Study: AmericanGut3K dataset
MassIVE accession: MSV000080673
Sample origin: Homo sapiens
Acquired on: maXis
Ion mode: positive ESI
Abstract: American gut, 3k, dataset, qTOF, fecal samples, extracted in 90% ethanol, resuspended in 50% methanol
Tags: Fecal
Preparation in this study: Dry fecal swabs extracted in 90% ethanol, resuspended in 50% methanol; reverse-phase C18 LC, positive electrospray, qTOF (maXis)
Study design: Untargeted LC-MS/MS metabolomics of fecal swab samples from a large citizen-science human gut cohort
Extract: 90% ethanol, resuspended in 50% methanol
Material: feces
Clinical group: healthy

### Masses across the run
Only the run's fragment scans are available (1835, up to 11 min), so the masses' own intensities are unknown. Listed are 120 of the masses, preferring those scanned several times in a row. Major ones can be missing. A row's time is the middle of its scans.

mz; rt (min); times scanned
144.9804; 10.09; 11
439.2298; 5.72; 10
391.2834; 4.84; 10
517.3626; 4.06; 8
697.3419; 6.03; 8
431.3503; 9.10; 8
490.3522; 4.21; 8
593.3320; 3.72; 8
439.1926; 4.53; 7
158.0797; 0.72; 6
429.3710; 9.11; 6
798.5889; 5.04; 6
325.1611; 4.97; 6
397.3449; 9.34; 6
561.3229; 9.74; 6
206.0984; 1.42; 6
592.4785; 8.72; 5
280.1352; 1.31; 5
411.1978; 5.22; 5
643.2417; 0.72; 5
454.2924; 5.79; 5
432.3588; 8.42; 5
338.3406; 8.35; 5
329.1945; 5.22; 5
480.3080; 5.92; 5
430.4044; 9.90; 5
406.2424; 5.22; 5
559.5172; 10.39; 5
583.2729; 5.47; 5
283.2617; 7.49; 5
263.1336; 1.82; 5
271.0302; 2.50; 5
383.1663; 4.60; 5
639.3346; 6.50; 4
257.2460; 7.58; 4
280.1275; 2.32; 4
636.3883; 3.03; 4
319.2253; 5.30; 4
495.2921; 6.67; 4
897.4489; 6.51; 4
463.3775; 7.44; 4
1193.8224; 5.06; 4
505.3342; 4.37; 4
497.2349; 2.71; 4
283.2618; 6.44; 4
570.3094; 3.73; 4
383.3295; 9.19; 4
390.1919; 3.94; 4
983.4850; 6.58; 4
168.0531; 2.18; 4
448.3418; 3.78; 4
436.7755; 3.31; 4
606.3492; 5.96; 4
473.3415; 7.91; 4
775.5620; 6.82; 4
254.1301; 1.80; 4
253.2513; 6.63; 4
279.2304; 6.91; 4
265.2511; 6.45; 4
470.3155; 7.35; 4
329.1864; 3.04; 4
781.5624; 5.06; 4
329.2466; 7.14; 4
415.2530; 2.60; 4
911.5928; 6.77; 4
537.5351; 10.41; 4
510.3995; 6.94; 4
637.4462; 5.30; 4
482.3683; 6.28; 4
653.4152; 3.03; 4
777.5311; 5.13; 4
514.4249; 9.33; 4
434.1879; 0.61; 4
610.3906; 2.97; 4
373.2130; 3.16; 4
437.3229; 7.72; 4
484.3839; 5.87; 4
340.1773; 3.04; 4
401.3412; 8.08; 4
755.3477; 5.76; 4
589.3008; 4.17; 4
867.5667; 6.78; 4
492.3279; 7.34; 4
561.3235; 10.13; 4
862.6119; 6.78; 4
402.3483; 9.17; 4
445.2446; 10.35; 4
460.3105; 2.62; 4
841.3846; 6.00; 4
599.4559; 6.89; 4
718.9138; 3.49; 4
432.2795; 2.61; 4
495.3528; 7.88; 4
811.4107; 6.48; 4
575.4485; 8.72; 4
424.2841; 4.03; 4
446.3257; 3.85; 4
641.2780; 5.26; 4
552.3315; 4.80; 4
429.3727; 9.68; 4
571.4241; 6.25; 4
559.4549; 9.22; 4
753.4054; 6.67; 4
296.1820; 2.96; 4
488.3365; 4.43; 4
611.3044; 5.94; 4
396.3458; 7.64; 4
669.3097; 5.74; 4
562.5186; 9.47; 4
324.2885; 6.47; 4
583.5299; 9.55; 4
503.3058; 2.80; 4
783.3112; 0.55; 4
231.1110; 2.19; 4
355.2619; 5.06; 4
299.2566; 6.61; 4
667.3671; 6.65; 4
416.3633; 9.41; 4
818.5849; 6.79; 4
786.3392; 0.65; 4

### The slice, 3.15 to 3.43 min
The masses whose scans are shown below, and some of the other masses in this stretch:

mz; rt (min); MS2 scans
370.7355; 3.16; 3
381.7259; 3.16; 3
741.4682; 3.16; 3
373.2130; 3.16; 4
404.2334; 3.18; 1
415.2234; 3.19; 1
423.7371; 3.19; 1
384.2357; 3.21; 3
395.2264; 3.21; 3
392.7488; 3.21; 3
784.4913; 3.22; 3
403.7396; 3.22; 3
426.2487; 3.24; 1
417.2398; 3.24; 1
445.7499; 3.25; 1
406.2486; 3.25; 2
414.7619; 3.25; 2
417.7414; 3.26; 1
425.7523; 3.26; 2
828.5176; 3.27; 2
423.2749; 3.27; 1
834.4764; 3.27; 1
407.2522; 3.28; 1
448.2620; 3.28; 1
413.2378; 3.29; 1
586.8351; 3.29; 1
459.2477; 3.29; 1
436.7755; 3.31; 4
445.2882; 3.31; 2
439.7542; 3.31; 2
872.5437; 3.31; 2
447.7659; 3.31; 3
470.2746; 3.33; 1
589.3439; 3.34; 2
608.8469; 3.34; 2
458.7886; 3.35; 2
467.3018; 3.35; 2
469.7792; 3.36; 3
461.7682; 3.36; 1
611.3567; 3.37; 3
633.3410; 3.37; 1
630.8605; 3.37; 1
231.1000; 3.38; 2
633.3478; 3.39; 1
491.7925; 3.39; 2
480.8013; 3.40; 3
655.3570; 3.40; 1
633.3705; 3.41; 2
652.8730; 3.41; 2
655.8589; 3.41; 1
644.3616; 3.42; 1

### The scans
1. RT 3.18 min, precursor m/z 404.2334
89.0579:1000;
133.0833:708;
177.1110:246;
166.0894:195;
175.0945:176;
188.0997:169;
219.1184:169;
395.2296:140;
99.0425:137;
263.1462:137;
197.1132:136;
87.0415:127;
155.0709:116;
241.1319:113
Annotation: Small ions: 89.0579 C4H9O2+. Commonly read as 89.0579 (polyethylene glycol unit), though other structures fit. No confident formula. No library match.

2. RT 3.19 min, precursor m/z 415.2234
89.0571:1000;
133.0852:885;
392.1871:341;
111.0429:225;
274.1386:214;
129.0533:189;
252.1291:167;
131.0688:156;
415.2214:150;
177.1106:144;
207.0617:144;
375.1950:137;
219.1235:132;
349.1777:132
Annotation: Small ions: 133.0852 C6H13O3+. Commonly read as 133.0852 (polyethylene glycol unit), though other structures fit. No confident formula. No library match.

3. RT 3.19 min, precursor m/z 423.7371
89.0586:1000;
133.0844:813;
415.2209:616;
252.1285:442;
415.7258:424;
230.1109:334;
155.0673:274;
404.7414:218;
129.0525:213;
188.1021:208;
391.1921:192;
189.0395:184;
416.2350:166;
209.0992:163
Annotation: Small ions: 89.0586 C4H9O2+. Commonly read as 89.0586 (polyethylene glycol unit), though other structures fit. No confident formula. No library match.

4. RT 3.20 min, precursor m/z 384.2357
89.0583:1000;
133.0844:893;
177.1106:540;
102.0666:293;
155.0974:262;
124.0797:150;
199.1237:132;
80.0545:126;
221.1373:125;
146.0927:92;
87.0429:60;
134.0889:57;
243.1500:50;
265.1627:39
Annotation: Tentative composition C20H34NO6+. This scan alone may not settle the call. (p = 0.87).
Fragment ions: 87.0429 = C4H7O2+; 89.0583 = C4H9O2+; 133.0844 = C6H13O3+; 177.1106 = C8H17O4+; 221.1373 = C10H21O5+

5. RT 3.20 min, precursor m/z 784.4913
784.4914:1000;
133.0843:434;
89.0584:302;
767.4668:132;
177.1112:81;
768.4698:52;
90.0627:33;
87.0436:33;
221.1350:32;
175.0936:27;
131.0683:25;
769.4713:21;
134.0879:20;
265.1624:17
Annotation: Small ions: 89.0584 C4H9O2+, 87.0436 C4H7O2+. Commonly read as 89.0584 (polyethylene glycol unit), though other structures fit. No confident formula. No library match.

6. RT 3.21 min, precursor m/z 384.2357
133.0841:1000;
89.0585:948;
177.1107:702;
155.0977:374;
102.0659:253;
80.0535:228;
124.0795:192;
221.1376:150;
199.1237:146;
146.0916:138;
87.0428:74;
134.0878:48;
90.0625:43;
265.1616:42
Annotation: Tentative composition C20H34NO6+. This scan alone may not settle the call. (p = 0.88).
Fragment ions: 87.0428 = C4H7O2+; 89.0585 = C4H9O2+; 133.0841 = C6H13O3+; 177.1107 = C8H17O4+; 221.1376 = C10H21O5+; 265.1616 = C12H25O6+

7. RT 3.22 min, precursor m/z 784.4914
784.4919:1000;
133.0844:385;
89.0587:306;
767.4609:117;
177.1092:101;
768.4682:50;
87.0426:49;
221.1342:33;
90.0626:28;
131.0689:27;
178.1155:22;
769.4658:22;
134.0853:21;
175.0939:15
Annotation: Neutral losses: NH3 to 767.4609. Small ions: 89.0587 C4H9O2+, 87.0426 C4H7O2+. Commonly read as 89.0587 (polyethylene glycol unit), though other structures fit. No confident formula. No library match.

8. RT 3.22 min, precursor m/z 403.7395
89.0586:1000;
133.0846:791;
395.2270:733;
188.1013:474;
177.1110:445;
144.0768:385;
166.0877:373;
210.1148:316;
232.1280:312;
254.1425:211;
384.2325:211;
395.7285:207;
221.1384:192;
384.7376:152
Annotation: Small ions: 89.0586 C4H9O2+. Commonly read as 89.0586 (polyethylene glycol unit), though other structures fit. No confident formula. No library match.

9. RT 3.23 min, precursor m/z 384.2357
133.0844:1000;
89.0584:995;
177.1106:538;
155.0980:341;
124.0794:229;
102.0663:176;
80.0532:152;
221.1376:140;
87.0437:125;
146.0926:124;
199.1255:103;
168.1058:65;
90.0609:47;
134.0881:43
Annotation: Tentative composition C20H34NO6+. This scan alone may not settle the call. (p = 0.88).
Fragment ions: 87.0437 = C4H7O2+; 89.0584 = C4H9O2+; 133.0844 = C6H13O3+; 177.1106 = C8H17O4+; 221.1376 = C10H21O5+

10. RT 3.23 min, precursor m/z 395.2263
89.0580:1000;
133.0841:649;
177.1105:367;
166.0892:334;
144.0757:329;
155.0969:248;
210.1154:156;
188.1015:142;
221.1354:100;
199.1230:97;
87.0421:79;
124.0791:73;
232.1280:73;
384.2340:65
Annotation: Small ions: 89.0580 C4H9O2+, 87.0421 C4H7O2+. Commonly read as 89.0580 (polyethylene glycol unit), though other structures fit. No confident formula. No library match.

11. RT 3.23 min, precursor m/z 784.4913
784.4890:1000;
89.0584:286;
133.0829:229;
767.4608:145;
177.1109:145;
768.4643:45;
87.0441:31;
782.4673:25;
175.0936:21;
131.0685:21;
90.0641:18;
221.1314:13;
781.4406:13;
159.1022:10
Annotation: Neutral losses: NH3 to 767.4608. Small ions: 89.0584 C4H9O2+, 87.0441 C4H7O2+. Commonly read as 89.0584 (polyethylene glycol unit), though other structures fit. No confident formula. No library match.

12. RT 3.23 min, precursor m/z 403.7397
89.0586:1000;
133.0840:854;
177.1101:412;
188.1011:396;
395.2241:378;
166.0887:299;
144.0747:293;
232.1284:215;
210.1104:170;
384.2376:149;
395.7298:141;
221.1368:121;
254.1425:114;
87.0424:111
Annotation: Small ions: 144.0747 C5H10N3O2+, 89.0586 C4H9O2+, 87.0424 C4H7O2+. Commonly read as 89.0586 (polyethylene glycol unit), though other structures fit. No confident formula. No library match.

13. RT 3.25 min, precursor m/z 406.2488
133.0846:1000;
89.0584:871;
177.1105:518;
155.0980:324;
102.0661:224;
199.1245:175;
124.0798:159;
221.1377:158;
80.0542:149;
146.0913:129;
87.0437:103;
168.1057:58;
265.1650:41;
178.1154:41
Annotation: Small ions: 89.0584 C4H9O2+, 87.0437 C4H7O2+. Commonly read as 89.0584 (polyethylene glycol unit), though other structures fit. No confident formula. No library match.

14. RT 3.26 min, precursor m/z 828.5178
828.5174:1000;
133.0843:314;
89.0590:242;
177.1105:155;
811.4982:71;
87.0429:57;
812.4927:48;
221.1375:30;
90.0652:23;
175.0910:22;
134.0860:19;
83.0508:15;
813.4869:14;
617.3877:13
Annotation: Small ions: 89.0590 C4H9O2+, 87.0429 C4H7O2+. Commonly read as 89.0590 (polyethylene glycol unit), though other structures fit. No confident formula. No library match.

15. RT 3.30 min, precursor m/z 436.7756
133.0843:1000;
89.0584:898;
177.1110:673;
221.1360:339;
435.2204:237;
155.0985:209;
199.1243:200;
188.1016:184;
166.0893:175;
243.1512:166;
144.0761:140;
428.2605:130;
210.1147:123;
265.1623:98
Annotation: Small ions: 89.0584 C4H9O2+. Commonly read as 89.0584 (polyethylene glycol unit), though other structures fit. No confident formula. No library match.

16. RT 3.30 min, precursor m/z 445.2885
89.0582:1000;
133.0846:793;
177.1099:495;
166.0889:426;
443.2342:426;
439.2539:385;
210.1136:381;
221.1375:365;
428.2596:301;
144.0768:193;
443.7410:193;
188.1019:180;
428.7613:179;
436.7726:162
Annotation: Neutral losses: NH3 to 428.2596. Small ions: 89.0582 C4H9O2+. Commonly read as 89.0582 (polyethylene glycol unit), though other structures fit. No confident formula. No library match.

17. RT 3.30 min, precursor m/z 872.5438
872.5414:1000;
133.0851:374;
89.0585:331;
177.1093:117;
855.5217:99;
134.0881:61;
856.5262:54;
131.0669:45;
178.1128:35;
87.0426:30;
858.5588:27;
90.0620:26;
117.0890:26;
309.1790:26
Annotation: Small ions: 133.0851 C6H13O3+, 89.0585 C4H9O2+, 87.0426 C4H7O2+. Commonly read as 133.0851 (polyethylene glycol unit), 89.0585 (polyethylene glycol unit), though other structures fit. No confident formula. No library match.

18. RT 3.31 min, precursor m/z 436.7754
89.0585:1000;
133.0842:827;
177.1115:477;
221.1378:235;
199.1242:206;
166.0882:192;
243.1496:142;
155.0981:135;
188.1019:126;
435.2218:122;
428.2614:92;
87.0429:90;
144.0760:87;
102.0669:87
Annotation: Small ions: 89.0585 C4H9O2+, 87.0429 C4H7O2+. Commonly read as 89.0585 (polyethylene glycol unit), though other structures fit. No confident formula. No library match.

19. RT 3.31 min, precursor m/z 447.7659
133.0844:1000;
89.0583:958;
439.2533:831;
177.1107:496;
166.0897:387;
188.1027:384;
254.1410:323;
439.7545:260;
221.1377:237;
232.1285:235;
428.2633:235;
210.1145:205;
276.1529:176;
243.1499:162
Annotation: Small ions: 89.0583 C4H9O2+. Commonly read as 89.0583 (polyethylene glycol unit), though other structures fit. No confident formula. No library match.

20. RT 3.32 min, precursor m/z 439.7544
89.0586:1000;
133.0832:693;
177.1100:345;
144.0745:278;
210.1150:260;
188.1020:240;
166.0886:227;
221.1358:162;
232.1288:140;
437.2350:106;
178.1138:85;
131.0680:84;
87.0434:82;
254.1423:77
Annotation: Small ions: 144.0745 C5H10N3O2+, 89.0586 C4H9O2+, 87.0434 C4H7O2+. Commonly read as 89.0586 (polyethylene glycol unit), though other structures fit. No confident formula. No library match.

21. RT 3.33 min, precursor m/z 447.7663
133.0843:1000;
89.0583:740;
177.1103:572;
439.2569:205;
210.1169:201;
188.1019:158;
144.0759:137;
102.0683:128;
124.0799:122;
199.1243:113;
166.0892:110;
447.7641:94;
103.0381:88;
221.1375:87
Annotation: Small ions: 103.0381 C4H7O3+, 89.0583 C4H9O2+. Commonly read as 89.0583 (polyethylene glycol unit), though other structures fit. No confident formula. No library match.

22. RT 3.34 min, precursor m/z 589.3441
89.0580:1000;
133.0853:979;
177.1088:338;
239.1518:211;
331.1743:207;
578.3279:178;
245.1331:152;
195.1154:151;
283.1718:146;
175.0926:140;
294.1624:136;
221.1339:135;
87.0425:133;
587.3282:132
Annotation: Ion formula C26H53O14+; adduct and structure open. This scan alone may not settle the call. (p = 0.91).
Possible structures for C26H52O14 [M+H]+ (probability): 0.07 COC(=O)CCOCCOCCOCCOCCOCCOCCOCCOCCOCCOCCOCCO; 0.04 CC(=O)OCCOCCOCCOCCOCCOCCOCCOCCOCCOCCOCCOCCO (in silico); 0.89 none of these
Fragment ions: 87.0425 = C4H7O2+; 89.0580 = C4H9O2+; 133.0853 = C6H13O3+; 195.1154 = C15H15+; 283.1718 = C12H27O7+

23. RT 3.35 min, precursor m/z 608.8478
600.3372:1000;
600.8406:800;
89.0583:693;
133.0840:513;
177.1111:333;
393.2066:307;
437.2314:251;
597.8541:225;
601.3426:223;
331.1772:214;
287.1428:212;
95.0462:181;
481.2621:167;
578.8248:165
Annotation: Small ions: 89.0583 C4H9O2+. Commonly read as 89.0583 (polyethylene glycol unit), though other structures fit. No confident formula. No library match.

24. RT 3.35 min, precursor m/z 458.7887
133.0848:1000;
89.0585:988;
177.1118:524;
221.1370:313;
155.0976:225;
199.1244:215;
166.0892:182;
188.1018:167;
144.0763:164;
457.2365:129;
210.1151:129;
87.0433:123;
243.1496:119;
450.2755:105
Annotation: Small ions: 89.0585 C4H9O2+, 87.0433 C4H7O2+. Commonly read as 89.0585 (polyethylene glycol unit), though other structures fit. No confident formula. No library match.

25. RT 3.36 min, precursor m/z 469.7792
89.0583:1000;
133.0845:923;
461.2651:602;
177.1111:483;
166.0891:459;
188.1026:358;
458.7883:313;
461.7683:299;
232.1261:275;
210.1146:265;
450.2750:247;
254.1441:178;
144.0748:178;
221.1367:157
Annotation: Small ions: 144.0748 C5H10N3O2+, 89.0583 C4H9O2+. Commonly read as 89.0583 (polyethylene glycol unit), though other structures fit. No confident formula. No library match.

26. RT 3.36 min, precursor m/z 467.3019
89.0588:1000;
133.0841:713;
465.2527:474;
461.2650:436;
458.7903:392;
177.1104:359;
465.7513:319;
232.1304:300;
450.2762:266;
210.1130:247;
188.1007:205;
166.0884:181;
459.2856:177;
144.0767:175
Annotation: Tentative composition C26H43O7+. This scan alone may not settle the call.

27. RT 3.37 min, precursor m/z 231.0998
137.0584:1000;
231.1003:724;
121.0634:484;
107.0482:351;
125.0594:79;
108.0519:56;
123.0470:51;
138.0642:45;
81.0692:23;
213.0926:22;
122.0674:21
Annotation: C14H14O3, seen as [M+H]+. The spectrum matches Dihydroresveratrol, Oc1ccc(CCc2cc(O)cc(O)c2)cc1 (MSI level 2).
Fragment ions: 107.0482 = C7H7O+ hydroxybenzyl; 121.0634 = C8H9O+ (piece *CCc1ccc(O)cc1); 125.0594 = C7H9O2+ (piece *Cc1cc(O)cc(O)c1); 137.0584 = C8H9O2+ (piece *CCc1cc(O)cc(O)c1); 231.1003 = precursor

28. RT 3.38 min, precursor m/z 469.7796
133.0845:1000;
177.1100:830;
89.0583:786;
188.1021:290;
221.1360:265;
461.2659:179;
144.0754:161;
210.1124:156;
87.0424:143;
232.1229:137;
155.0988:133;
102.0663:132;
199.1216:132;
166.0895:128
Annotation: Small ions: 89.0583 C4H9O2+, 87.0424 C4H7O2+. Commonly read as 89.0583 (polyethylene glycol unit), though other structures fit. No confident formula. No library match.

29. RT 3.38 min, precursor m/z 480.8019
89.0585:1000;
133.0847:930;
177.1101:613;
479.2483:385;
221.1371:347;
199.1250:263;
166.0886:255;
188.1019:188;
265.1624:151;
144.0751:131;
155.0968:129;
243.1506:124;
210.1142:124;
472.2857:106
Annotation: Small ions: 89.0585 C4H9O2+. Commonly read as 89.0585 (polyethylene glycol unit), though other structures fit. No confident formula. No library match.

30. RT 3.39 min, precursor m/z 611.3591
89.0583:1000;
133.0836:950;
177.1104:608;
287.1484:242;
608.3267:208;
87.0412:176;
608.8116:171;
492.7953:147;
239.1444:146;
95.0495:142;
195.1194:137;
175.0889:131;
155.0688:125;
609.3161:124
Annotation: Tentative composition C36H51O8+. This scan alone may not settle the call. (p = 0.57).
Fragment ions: 155.0688 = C8H11O3+; 195.1194 = C8H19O5+

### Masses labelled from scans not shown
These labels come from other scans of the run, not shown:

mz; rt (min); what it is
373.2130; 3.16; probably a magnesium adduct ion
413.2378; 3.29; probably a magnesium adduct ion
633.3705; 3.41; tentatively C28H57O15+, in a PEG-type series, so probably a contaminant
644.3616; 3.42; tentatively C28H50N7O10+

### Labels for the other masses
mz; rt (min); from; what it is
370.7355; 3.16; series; likely an ethoxylated polymer, in a series with steps of C2H4O
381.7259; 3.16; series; likely an ethoxylated polymer, in a series with steps of C2H4O
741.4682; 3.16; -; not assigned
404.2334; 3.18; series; likely an ethoxylated polymer, in a series with steps of C2H4O
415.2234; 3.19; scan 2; not assigned
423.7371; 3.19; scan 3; not assigned
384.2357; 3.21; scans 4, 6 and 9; tentatively C20H34NO6+
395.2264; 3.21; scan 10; not assigned
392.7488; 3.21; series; likely an ethoxylated polymer, in a series with steps of C2H4O
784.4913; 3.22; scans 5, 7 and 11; not assigned
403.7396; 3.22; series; likely an ethoxylated polymer, in a series with steps of C2H4O
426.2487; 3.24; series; likely an ethoxylated polymer, in a series with steps of C2H4O
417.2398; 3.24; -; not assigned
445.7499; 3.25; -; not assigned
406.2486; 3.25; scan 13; not assigned
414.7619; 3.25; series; likely an ethoxylated polymer, in a series with steps of C2H4O
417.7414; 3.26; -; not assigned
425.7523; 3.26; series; likely an ethoxylated polymer, in a series with steps of C2H4O
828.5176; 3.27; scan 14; not assigned
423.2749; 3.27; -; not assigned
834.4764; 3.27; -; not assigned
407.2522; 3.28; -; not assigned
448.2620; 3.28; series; likely an ethoxylated polymer, in a series with steps of C2H4O
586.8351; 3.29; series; likely an ethoxylated polymer, in a series with steps of C2H4O
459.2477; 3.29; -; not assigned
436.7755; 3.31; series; likely an ethoxylated polymer, in a series with steps of C2H4O
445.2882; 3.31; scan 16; not assigned
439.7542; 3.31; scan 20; not assigned
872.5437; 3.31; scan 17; not assigned
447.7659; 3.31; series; likely an ethoxylated polymer, in a series with steps of C2H4O
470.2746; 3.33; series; likely an ethoxylated polymer, in a series with steps of C2H4O
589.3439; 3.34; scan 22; probably C26H53O14+, in a PEG-type series, so probably a contaminant
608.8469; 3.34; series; likely an ethoxylated polymer, in a series with steps of C2H4O
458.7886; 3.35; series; likely an ethoxylated polymer, in a series with steps of C2H4O
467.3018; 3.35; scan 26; tentatively C26H43O7+
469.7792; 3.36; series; likely an ethoxylated polymer, in a series with steps of C2H4O
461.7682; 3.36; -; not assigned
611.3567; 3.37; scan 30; tentatively C36H51O8+, in a PEG-type series, so probably a contaminant
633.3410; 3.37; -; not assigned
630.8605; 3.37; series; likely an ethoxylated polymer, in a series with steps of C2H4O
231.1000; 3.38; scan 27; putatively Dihydroresveratrol, C14H14O3 [M+H]+
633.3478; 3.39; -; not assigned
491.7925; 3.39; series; likely an ethoxylated polymer, in a series with steps of C2H4O
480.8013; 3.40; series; likely an ethoxylated polymer, in a series with steps of C2H4O
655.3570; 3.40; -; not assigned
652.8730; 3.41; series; likely an ethoxylated polymer, in a series with steps of C2H4O
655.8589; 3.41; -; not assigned